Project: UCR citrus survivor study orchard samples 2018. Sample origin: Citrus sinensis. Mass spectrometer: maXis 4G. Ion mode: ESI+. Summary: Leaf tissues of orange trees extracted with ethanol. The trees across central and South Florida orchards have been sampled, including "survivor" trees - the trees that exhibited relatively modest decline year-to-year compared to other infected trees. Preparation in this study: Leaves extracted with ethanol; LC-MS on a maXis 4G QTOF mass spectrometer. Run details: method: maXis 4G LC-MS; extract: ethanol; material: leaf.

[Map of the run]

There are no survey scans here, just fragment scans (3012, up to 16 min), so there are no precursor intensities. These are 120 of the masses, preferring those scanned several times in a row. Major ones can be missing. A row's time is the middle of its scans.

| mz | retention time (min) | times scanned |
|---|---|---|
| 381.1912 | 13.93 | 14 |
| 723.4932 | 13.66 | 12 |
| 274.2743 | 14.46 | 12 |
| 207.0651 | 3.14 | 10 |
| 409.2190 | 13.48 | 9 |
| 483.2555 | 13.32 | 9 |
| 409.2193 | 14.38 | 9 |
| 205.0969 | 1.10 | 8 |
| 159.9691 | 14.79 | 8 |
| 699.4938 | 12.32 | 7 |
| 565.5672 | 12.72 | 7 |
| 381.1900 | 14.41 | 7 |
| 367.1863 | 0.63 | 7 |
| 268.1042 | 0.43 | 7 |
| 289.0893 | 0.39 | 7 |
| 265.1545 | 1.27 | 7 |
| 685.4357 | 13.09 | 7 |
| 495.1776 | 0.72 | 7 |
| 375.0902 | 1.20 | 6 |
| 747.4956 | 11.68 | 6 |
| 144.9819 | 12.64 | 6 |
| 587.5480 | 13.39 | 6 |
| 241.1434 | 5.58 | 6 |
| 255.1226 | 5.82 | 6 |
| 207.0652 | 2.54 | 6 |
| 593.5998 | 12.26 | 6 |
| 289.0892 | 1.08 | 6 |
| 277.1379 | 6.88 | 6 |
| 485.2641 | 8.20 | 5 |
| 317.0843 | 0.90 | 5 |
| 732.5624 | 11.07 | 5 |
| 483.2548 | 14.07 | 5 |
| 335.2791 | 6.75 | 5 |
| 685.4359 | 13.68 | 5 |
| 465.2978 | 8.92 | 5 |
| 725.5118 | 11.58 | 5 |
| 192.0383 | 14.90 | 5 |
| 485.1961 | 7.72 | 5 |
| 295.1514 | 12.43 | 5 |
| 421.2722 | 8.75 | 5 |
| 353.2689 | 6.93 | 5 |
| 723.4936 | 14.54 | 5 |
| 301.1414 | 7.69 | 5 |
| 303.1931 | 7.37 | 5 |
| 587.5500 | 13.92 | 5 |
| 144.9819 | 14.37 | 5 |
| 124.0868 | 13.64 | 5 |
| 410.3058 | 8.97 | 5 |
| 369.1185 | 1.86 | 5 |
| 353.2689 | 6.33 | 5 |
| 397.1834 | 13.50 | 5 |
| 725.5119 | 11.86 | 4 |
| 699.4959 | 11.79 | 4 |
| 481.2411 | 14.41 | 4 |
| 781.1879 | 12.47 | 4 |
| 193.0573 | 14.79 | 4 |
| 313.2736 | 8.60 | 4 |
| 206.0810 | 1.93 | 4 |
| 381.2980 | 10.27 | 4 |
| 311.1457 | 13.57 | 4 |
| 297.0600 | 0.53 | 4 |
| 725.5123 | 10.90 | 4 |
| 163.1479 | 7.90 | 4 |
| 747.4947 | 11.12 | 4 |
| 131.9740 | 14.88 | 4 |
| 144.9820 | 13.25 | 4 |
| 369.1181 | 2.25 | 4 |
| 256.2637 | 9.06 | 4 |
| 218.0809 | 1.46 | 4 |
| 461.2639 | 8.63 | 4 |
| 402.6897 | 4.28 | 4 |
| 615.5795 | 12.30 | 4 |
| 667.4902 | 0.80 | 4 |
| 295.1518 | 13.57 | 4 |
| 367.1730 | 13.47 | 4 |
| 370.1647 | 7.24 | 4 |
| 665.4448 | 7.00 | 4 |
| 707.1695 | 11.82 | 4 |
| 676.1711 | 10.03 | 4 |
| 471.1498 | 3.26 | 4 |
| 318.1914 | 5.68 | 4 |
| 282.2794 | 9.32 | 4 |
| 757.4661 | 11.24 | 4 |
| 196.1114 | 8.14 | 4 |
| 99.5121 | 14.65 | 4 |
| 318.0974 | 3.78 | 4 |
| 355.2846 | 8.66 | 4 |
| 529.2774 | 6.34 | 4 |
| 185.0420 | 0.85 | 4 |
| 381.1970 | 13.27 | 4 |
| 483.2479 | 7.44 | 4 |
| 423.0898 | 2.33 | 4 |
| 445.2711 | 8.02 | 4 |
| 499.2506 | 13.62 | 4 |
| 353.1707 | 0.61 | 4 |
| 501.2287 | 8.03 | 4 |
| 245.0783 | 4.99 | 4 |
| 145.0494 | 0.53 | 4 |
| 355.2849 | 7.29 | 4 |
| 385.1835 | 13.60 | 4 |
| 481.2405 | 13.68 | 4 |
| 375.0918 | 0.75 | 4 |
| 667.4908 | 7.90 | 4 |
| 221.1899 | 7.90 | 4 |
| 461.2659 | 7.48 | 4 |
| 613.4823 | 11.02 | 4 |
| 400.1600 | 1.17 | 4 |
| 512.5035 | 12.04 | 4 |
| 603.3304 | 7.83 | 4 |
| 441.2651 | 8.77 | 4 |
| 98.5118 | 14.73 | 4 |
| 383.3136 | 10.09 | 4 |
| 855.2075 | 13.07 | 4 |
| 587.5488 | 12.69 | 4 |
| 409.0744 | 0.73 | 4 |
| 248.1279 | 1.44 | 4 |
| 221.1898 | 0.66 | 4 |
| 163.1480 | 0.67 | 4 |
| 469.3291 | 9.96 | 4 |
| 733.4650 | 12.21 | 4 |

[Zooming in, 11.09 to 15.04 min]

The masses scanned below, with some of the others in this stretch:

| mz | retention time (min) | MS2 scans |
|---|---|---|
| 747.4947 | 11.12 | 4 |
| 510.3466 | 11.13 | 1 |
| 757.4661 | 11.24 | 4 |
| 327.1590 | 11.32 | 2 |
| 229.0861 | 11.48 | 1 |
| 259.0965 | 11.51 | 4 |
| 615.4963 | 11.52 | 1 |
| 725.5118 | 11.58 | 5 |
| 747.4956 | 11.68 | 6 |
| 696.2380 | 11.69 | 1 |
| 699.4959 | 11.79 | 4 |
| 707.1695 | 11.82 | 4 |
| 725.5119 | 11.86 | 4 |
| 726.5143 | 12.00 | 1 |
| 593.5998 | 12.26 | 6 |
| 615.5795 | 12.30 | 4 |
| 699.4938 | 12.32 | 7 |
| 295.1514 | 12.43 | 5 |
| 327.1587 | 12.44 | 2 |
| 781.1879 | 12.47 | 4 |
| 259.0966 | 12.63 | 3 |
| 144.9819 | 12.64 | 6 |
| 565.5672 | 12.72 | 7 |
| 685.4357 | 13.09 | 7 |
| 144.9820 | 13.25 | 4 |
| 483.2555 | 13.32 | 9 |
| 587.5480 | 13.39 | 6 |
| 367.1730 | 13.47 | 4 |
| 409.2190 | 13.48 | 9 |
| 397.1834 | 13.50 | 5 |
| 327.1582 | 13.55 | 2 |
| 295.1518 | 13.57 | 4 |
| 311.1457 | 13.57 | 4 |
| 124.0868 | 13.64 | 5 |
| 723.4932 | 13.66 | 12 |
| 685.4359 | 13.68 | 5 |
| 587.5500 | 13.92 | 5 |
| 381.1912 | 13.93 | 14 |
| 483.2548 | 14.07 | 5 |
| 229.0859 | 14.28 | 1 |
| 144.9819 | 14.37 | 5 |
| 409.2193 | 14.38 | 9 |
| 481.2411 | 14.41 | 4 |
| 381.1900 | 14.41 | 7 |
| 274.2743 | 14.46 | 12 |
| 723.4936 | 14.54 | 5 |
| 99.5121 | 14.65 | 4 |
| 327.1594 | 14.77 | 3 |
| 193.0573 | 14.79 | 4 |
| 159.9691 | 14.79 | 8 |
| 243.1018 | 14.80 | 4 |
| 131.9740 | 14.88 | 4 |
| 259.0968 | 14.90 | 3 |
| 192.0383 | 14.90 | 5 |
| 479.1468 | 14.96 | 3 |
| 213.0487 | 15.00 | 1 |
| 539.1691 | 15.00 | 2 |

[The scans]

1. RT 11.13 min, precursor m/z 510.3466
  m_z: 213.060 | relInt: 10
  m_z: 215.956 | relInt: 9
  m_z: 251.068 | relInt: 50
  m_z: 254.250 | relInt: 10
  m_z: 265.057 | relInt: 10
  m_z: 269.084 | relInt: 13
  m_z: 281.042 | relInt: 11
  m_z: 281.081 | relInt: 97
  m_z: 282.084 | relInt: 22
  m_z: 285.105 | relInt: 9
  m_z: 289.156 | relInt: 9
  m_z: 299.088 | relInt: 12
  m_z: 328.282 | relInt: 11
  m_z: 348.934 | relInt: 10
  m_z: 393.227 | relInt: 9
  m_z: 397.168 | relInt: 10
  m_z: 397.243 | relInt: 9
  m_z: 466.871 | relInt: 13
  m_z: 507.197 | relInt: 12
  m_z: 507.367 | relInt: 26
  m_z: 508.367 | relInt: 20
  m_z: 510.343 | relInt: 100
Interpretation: Unknown.

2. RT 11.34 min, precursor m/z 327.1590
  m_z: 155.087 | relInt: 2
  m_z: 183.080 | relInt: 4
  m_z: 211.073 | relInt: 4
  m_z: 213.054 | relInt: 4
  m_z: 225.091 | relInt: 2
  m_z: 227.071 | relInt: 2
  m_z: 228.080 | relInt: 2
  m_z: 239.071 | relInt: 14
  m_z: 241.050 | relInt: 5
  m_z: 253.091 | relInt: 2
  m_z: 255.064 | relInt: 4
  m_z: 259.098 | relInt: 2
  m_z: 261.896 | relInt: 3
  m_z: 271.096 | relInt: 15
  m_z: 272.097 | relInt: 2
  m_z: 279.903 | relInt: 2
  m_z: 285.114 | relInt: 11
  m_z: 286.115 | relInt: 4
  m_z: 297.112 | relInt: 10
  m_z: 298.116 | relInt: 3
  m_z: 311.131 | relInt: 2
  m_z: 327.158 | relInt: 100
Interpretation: Likely formula C20H22O4 ([M+H]+, ion C20H23O4+). Confidence 0.96.
Ranked candidates for C20H22O4 [M+H]+:
- Dentatin, C=CC(C)(C)c1c2c(c(OC)c3ccc(=O)oc13)C=CC(C)(C)O2, p=0.29
- C=CC(C)(C)c1c(OC)c2c(c3ccc(=O)oc13)OC(C)(C)C=C2, p=0.17
- none of these, p=0.54
Annotated peaks:
- 327.158 C20H23O4+ precursor
- 297.112 C18H17O4+ loss of C2H6
- 271.096 C16H15O4+ loss of C4H8
- 255.064 C15H11O4+ loss of C5H12
- 239.071 C15H11O3+ loss of C5H12O
- 225.091 C15H13O2+ loss of C5H10O2
- 213.054 C13H9O3+ loss of C7H14O
- 183.080 C13H11O+ loss of C7H12O3

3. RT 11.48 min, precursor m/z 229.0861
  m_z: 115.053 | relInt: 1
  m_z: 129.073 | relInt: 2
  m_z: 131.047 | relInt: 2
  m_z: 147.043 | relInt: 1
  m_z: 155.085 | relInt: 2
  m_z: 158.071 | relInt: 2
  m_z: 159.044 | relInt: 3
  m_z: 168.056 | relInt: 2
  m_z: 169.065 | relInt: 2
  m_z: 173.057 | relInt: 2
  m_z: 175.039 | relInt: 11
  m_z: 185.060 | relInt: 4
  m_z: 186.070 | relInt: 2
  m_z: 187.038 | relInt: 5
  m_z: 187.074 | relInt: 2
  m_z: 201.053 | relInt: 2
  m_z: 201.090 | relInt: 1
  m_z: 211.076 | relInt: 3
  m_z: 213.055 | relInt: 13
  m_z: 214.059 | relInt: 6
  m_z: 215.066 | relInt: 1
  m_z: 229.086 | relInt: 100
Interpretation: Likely formula C14H12O3 ([M+H]+, ion C14H13O3+). Confidence 0.95.
Ranked candidates for C14H12O3 [M+H]+:
- Seselin, CC1(C)C=Cc2c(ccc3ccc(=O)oc23)O1, p=0.19
- Xanthyletin, CC1(C)C=Cc2cc3ccc(=O)oc3cc2O1, p=0.11
- none of these, p=0.70
Annotated peaks:
- 229.086 C14H13O3+ precursor
- 213.055 C13H9O3+ loss of CH4
- 201.090 C13H13O2+ loss of CO
- 187.038 C11H7O3+ loss of C3H6
- 185.060 C12H9O2+ loss of C2H4O
- 175.039 C10H7O3+ loss of C4H6
- 169.065 C12H9O+ loss of C2H4O2
- 168.056 C12H8O+•
- 159.044 C10H7O2+ loss of C4H6O
- 158.071 C11H10O+•
- 155.085 C12H11+ loss of C2H2O3

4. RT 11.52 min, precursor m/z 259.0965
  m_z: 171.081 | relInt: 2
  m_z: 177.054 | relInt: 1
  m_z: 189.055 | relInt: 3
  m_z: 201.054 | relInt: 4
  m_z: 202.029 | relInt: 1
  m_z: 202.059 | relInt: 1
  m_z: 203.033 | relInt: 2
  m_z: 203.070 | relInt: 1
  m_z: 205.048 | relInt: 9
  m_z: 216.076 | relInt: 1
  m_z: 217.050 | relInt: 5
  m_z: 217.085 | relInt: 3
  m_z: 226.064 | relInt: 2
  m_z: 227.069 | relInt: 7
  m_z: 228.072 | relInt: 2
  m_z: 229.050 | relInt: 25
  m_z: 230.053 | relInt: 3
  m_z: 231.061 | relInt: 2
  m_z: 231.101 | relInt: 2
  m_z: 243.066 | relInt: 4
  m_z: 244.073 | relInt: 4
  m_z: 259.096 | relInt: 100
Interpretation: Composition C15H15O4+; not identified further. Confidence 1.00.
Annotated peaks:
- 259.096 C15H15O4+ precursor
- 244.073 C14H12O4+•
- 231.101 C14H15O3+ loss of CO
- 229.050 C13H9O4+ loss of C2H6
- 227.069 C14H11O3+ loss of CH4O
- 217.085 C13H13O3+ loss of C2H2O
- 217.050 C12H9O4+ loss of C3H6
- 205.048 C11H9O4+ loss of C4H6
- 203.070 C12H11O3+ loss of C3H4O
- 203.033 C11H7O4+ loss of C4H8
- 201.054 C12H9O3+ loss of C3H6O
- 189.055 C11H9O3+ loss of C4H6O
- 177.054 C10H9O3+ loss of C5H6O
- 171.081 C12H11O+ loss of C3H4O3

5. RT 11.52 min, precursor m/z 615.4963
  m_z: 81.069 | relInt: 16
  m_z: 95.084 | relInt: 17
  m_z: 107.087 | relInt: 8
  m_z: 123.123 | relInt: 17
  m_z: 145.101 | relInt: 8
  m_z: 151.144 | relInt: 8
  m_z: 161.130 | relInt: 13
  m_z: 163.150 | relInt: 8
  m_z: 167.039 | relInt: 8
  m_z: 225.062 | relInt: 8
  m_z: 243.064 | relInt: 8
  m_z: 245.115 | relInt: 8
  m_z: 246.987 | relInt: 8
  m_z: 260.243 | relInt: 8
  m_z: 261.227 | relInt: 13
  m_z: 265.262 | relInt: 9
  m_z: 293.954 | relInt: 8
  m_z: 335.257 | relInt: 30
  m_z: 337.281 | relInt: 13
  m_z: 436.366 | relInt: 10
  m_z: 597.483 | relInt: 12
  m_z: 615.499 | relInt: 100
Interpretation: Composition C39H67O5+; not identified further. This scan alone may not settle the call.

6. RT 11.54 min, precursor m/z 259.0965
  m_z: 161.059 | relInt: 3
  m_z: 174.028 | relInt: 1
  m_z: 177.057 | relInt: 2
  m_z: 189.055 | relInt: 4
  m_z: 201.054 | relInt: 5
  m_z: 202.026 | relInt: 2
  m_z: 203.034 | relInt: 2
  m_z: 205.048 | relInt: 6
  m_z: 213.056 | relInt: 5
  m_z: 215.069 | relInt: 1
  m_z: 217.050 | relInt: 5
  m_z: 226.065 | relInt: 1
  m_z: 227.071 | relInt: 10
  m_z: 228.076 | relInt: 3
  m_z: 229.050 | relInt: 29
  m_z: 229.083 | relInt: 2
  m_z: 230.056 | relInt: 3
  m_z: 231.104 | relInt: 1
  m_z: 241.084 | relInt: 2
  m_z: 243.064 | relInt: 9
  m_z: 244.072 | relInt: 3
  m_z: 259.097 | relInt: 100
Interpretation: Composition C15H15O4+; not identified further. Confidence 1.00.
Annotated peaks:
- 259.097 C15H15O4+ precursor
- 243.064 C14H11O4+ loss of CH4
- 229.050 C13H9O4+ loss of C2H6
- 227.071 C14H11O3+ loss of CH4O
- 217.050 C12H9O4+ loss of C3H6
- 215.069 C13H11O3+ loss of C2H4O
- 205.048 C11H9O4+ loss of C4H6
- 203.034 C11H7O4+ loss of C4H8
- 201.054 C12H9O3+ loss of C3H6O
- 189.055 C11H9O3+ loss of C4H6O
- 161.059 C10H9O2+ loss of C5H6O2

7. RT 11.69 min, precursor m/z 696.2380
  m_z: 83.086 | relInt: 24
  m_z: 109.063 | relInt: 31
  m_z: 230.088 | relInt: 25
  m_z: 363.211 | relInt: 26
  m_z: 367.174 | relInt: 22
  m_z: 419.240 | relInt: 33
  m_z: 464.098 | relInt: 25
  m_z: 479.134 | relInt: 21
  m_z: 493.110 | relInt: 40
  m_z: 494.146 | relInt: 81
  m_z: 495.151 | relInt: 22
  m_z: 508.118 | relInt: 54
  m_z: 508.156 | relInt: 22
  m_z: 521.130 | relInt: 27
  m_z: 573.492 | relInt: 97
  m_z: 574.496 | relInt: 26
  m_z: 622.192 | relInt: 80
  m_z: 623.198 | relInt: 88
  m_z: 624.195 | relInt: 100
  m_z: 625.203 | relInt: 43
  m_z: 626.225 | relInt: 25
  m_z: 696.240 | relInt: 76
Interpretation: Fragments with one fitting formula: 83.086 C6H11+.

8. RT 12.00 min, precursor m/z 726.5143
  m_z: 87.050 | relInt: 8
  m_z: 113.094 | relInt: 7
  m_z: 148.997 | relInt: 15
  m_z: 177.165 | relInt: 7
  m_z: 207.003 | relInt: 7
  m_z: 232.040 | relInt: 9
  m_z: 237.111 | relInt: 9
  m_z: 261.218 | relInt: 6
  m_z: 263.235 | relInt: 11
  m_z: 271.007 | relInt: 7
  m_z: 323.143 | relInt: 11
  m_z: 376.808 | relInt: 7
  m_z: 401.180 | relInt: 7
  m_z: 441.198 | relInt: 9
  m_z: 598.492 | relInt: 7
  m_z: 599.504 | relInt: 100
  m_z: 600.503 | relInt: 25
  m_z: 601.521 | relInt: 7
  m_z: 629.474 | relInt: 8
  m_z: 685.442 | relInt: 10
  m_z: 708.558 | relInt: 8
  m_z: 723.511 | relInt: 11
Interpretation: Tentative composition C41H74O8P+. What was isolated is the M+1 isotope of that ion. Confidence 0.53.

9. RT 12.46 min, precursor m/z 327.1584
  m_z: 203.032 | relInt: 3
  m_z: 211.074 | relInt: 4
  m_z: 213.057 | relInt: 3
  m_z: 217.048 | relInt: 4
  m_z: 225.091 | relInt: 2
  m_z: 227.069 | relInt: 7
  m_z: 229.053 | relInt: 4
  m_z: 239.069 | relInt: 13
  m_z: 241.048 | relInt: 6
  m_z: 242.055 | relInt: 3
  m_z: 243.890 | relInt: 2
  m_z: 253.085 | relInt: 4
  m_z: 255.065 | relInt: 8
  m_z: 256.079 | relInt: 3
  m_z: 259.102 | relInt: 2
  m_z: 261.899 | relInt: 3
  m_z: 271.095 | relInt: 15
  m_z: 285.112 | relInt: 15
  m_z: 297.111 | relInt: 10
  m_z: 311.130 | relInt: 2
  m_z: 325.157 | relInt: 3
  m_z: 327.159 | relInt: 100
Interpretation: Likely formula C20H22O4 ([M+H]+, ion C20H23O4+). Confidence 0.96.
Ranked candidates for C20H22O4 [M+H]+:
- Dentatin, C=CC(C)(C)c1c2c(c(OC)c3ccc(=O)oc13)C=CC(C)(C)O2, p=0.29
- C=CC(C)(C)c1c(OC)c2c(c3ccc(=O)oc13)OC(C)(C)C=C2, p=0.17
- none of these, p=0.54
Annotated peaks:
- 297.111 C18H17O4+ loss of C2H6
- 285.112 C17H17O4+ loss of C3H6
- 271.095 C16H15O4+ loss of C4H8
- 255.065 C15H11O4+ loss of C5H12
- 253.085 C16H13O3+ loss of C4H10O
- 241.048 C14H9O4+ loss of C6H14
- 227.069 C14H11O3+ loss of C6H12O
- 225.091 C15H13O2+ loss of C5H10O2
- 217.048 C12H9O4+ loss of C8H14
- 211.074 C14H11O2+ loss of C6H12O2

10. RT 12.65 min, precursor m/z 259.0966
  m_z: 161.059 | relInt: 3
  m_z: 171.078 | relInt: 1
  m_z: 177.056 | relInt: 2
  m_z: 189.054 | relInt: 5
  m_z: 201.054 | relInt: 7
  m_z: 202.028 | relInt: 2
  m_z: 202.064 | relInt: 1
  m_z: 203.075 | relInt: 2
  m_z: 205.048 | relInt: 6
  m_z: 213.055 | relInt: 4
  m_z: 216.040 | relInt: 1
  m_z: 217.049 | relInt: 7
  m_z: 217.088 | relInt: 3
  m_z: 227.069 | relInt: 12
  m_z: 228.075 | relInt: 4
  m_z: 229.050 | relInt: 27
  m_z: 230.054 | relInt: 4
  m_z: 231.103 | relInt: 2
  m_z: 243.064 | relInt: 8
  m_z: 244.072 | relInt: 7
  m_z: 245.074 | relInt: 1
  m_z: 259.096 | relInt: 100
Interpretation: Likely formula C15H14O4 ([M+H]+, ion C15H15O4+). Confidence 0.90.
Ranked candidates for C15H14O4 [M+H]+:
- Xanthoxyletin, COc1c2c(cc3oc(=O)ccc13)OC(C)(C)C=C2, p=0.24
- 5-Methoxyseselin, COc1cc2c(c3oc(=O)ccc13)C=CC(C)(C)O2, p=0.07
- none of these, p=0.69
Annotated peaks:
- 259.096 C15H15O4+ precursor
- 244.072 C14H12O4+•
- 243.064 C14H11O4+ loss of CH4
- 229.050 C13H9O4+ loss of C2H6
- 227.069 C14H11O3+ loss of CH4O
- 217.049 C12H9O4+ loss of C3H6
- 205.048 C11H9O4+ loss of C4H6
- 201.054 C12H9O3+ loss of C3H6O
- 189.054 C11H9O3+ loss of C4H6O
- 161.059 C10H9O2+ loss of C5H6O2

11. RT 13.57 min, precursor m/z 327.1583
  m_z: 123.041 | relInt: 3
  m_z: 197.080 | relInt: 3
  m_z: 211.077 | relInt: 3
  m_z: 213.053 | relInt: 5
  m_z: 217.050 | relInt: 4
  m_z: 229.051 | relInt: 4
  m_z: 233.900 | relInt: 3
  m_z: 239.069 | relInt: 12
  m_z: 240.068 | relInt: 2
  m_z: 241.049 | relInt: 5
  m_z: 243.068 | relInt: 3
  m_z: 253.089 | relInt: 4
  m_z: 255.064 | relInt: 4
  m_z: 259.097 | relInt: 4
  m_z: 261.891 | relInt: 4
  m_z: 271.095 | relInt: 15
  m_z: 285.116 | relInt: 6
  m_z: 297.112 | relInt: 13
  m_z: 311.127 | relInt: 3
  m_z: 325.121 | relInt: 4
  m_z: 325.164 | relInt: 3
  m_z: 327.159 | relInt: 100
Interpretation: Likely formula C20H22O4 ([M+H]+, ion C20H23O4+). Confidence 0.92.
Ranked candidates for C20H22O4 [M+H]+:
- Dentatin, C=CC(C)(C)c1c2c(c(OC)c3ccc(=O)oc13)C=CC(C)(C)O2, p=0.29
- C=CC(C)(C)c1c(OC)c2c(c3ccc(=O)oc13)OC(C)(C)C=C2, p=0.17
- none of these, p=0.54
Annotated peaks:
- 327.159 C20H23O4+ precursor
- 311.127 C19H19O4+ loss of CH4
- 297.112 C18H17O4+ loss of C2H6
- 271.095 C16H15O4+ loss of C4H8
- 255.064 C15H11O4+ loss of C5H12
- 241.049 C14H9O4+ loss of C6H14
- 239.069 C15H11O3+ loss of C5H12O
- 217.050 C12H9O4+ loss of C8H14
- 213.053 C13H9O3+ loss of C7H14O
- 197.080 C10H13O4+ loss of C10H10

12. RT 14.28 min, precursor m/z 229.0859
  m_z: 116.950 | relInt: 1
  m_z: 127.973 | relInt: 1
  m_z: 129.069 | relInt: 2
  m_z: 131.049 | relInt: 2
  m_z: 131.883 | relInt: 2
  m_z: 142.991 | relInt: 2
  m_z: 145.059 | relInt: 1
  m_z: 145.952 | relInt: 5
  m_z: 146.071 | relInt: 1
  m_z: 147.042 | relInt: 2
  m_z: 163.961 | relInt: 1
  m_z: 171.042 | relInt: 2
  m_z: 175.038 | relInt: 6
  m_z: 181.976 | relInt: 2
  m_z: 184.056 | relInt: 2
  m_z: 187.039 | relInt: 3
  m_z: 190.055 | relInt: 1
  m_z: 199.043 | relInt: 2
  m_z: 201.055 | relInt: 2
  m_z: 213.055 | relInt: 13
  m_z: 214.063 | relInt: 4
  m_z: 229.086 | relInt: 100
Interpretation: Composition C14H13O3+; not identified further. Confidence 1.00.
Ranked candidates:
- Marmesin, CC(C)(O)C1Cc2cc3ccc(=O)oc3cc2O1 as [M+H-H2O]+, p=0.25
- 2-prop-1-en-2-yl-2,3-dihydrofuro[2,3-g]chromen-6-one, C=C(C)C1Cc2cc3oc(=O)ccc3cc2O1 as [M+H]+, p=0.10
- none of these, p=0.65
Annotated peaks:
- 229.086 C14H13O3+ precursor
- 214.063 C13H10O3+•
- 213.055 C13H9O3+ loss of CH4
- 201.055 C12H9O3+ loss of C2H4
- 187.039 C11H7O3+ loss of C3H6
- 175.038 C10H7O3+ loss of C4H6
- 146.071 C10H10O+•
- 131.049 C9H7O+ loss of C5H6O2
- 129.069 C10H9+ loss of C4H4O3

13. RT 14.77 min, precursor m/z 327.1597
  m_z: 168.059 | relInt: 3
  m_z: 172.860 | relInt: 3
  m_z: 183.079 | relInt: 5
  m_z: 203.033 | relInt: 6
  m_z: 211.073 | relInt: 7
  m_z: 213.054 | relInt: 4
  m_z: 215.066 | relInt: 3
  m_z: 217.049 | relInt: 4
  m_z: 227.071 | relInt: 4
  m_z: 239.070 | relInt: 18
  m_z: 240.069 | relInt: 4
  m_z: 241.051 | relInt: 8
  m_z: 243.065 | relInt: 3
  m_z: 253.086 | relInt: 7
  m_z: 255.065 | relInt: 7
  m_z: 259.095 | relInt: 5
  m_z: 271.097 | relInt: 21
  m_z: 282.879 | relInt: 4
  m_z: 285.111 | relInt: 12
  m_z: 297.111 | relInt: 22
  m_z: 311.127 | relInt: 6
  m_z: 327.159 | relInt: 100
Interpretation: Likely formula C20H22O4 ([M+H]+, ion C20H23O4+). Confidence 0.96.
Ranked candidates for C20H22O4 [M+H]+:
- Dentatin, C=CC(C)(C)c1c2c(c(OC)c3ccc(=O)oc13)C=CC(C)(C)O2, p=0.29
- C=CC(C)(C)c1c(OC)c2c(c3ccc(=O)oc13)OC(C)(C)C=C2, p=0.17
- none of these, p=0.54
Annotated peaks:
- 327.159 C20H23O4+ precursor
- 311.127 C19H19O4+ loss of CH4
- 297.111 C18H17O4+ loss of C2H6
- 285.111 C17H17O4+ loss of C3H6
- 259.095 C15H15O4+ loss of C5H8
- 255.065 C15H11O4+ loss of C5H12
- 253.086 C16H13O3+ loss of C4H10O
- 243.065 C14H11O4+ loss of C6H12
- 239.070 C15H11O3+ loss of C5H12O
- 217.049 C12H9O4+ loss of C8H14
- 213.054 C13H9O3+ loss of C7H14O
- 203.033 C11H7O4+ loss of C9H16
- 183.079 C13H11O+ loss of C7H12O3

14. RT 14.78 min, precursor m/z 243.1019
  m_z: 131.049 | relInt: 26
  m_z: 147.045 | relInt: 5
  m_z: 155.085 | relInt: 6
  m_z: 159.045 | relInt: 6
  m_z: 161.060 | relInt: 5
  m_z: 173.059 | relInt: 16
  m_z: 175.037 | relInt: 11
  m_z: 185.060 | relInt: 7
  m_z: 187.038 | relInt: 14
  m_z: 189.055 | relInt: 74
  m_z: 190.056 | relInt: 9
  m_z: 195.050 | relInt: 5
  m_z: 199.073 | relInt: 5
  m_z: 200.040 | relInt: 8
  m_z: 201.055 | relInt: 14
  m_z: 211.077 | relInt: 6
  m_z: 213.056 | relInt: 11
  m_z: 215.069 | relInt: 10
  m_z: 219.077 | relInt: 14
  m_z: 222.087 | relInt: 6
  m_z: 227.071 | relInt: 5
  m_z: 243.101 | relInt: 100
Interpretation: Composition C15H15O3+; not identified further. Confidence 1.00.
Annotated peaks:
- 243.101 C15H15O3+ precursor
- 201.055 C12H9O3+ loss of C3H6
- 189.055 C11H9O3+ loss of C4H6
- 187.038 C11H7O3+ loss of C4H8
- 185.060 C12H9O2+ loss of C3H6O
- 173.059 C11H9O2+ loss of C4H6O
- 161.060 C10H9O2+ loss of C5H6O
- 155.085 C12H11+ loss of C3H4O3
- 147.045 C9H7O2+ loss of C6H8O
- 131.049 C9H7O+ loss of C6H8O2

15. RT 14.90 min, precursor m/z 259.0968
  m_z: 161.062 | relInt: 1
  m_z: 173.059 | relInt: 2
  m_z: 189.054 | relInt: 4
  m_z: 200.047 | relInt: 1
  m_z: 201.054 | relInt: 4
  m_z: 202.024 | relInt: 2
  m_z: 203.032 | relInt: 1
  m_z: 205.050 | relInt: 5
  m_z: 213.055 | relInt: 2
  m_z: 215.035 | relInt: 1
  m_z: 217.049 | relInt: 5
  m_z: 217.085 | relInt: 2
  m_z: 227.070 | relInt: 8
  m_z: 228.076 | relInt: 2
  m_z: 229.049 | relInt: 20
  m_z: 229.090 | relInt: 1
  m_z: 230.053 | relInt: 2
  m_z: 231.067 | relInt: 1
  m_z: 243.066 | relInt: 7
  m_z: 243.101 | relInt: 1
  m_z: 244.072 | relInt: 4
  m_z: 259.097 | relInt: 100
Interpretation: Likely formula C15H14O4 ([M+H]+, ion C15H15O4+). Confidence 0.91.
Ranked candidates for C15H14O4 [M+H]+:
- Xanthoxyletin, COc1c2c(cc3oc(=O)ccc13)OC(C)(C)C=C2, p=0.24
- 5-Methoxyseselin, COc1cc2c(c3oc(=O)ccc13)C=CC(C)(C)O2, p=0.07
- none of these, p=0.69
Annotated peaks:
- 259.097 C15H15O4+ precursor
- 244.072 C14H12O4+•
- 229.049 C13H9O4+ loss of C2H6
- 227.070 C14H11O3+ loss of CH4O
- 217.085 C13H13O3+ loss of C2H2O
- 217.049 C12H9O4+ loss of C3H6
- 213.055 C13H9O3+ loss of C2H6O
- 205.050 C11H9O4+ loss of C4H6
- 201.054 C12H9O3+ loss of C3H6O
- 189.054 C11H9O3+ loss of C4H6O
- 173.059 C11H9O2+ loss of C4H6O2

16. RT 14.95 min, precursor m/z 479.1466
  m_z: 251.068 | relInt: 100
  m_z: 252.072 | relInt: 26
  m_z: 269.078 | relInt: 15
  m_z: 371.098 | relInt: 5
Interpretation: Composition C28H24NaO6+; not identified further. Confidence 0.99.
Annotated peaks:
- 269.078 C14H14NaO4+
- 251.068 C14H12NaO3+

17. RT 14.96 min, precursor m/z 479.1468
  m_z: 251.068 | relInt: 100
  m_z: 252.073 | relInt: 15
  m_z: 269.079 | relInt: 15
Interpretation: Composition C28H24NaO6+; not identified further. Confidence 0.99.
Annotated peaks:
- 269.079 C14H14NaO4+
- 251.068 C14H12NaO3+

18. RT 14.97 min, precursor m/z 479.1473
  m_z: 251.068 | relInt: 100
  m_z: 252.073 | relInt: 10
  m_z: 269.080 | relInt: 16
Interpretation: Composition C28H24NaO6+; not identified further. Confidence 0.99.
Annotated peaks:
- 269.080 C16H13O4+
- 251.068 C14H12NaO3+

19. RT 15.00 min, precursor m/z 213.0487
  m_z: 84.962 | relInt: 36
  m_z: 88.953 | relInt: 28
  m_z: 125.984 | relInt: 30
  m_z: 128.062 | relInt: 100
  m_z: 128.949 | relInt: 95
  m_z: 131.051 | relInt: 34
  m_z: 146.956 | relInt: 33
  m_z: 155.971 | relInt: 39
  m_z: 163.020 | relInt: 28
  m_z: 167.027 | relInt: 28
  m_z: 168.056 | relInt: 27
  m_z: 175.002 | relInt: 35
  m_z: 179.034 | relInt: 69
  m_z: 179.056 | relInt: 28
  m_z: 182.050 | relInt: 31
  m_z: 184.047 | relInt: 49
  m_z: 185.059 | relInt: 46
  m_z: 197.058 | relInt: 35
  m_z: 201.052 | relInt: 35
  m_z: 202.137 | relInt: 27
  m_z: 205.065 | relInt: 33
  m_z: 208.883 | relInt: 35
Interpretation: Not annotated.

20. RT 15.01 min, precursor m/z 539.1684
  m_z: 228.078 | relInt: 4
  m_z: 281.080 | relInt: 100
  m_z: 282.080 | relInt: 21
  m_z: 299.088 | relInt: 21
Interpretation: Composition C30H28NaO8+; not identified further. Confidence 0.99.
Annotated peaks:
- 299.088 C15H16NaO5+
- 281.080 C17H13O4+

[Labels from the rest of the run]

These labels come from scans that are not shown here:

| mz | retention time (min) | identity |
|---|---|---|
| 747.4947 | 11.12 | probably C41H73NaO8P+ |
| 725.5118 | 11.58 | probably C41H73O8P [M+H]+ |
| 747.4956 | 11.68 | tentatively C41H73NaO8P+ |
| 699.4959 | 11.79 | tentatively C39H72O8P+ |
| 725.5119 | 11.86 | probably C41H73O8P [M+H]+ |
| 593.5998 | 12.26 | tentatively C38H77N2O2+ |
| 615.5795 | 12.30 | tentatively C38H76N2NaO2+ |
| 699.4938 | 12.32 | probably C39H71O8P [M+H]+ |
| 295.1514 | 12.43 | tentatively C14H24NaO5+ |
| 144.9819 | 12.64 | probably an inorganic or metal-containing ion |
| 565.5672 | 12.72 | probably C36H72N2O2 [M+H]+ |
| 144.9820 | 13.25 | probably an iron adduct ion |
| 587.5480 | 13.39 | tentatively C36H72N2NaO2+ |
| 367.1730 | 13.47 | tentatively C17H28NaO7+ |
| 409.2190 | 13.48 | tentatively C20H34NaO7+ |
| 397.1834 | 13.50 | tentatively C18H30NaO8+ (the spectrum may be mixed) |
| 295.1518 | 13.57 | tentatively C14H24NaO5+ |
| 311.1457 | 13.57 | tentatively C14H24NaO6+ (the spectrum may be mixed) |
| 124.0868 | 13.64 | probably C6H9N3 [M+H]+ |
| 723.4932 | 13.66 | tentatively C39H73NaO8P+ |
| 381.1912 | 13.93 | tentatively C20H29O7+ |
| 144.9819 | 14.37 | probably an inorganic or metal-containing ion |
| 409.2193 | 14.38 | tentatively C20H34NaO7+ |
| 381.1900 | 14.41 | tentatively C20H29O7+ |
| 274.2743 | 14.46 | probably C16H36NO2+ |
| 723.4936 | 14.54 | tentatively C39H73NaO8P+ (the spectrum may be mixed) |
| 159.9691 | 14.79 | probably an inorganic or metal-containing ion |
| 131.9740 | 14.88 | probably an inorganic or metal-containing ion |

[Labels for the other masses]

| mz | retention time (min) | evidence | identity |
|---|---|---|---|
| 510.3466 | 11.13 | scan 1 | unlabelled |
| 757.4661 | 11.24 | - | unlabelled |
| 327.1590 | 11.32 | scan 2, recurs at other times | probably C20H22O4 [M+H]+ (perhaps background, or a peak's tail) |
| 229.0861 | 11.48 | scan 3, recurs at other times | probably C14H12O3 [M+H]+ (perhaps background, or a peak's tail) |
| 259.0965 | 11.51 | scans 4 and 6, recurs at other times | C15H15O4+ (perhaps background, or a peak's tail) |
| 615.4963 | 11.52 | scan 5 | probably C39H67O5+ |
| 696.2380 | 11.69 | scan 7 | unlabelled |
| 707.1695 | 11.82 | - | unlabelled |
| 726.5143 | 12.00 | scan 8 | perhaps an isotope peak of C41H74O8P+ |
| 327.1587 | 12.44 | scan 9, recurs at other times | probably C20H22O4 [M+H]+ (perhaps background, or a peak's tail) |
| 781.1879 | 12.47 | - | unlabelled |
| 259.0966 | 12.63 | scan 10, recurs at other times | probably C15H14O4 [M+H]+ (perhaps background, or a peak's tail) |
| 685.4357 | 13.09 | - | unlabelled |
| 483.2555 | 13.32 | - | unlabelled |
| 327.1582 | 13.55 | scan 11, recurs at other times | probably C20H22O4 [M+H]+ (perhaps background, or a peak's tail) |
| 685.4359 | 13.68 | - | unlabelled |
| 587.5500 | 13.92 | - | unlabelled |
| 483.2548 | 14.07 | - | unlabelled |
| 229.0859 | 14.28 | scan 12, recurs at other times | C14H13O3+ (perhaps background, or a peak's tail) |
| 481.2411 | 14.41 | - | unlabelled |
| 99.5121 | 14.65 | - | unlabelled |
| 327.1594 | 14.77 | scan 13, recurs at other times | probably C20H22O4 [M+H]+ (perhaps background, or a peak's tail) |
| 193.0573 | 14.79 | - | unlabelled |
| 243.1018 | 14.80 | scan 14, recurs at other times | C15H15O3+ (perhaps background, or a peak's tail) |
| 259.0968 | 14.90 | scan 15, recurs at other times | probably C15H14O4 [M+H]+ (perhaps background, or a peak's tail) |
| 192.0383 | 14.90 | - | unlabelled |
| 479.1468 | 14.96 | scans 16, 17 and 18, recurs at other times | C28H24NaO6+ (perhaps background, or a peak's tail) |
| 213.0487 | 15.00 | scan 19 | unlabelled |
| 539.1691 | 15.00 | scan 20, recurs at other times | C30H28NaO8+ (perhaps background, or a peak's tail) |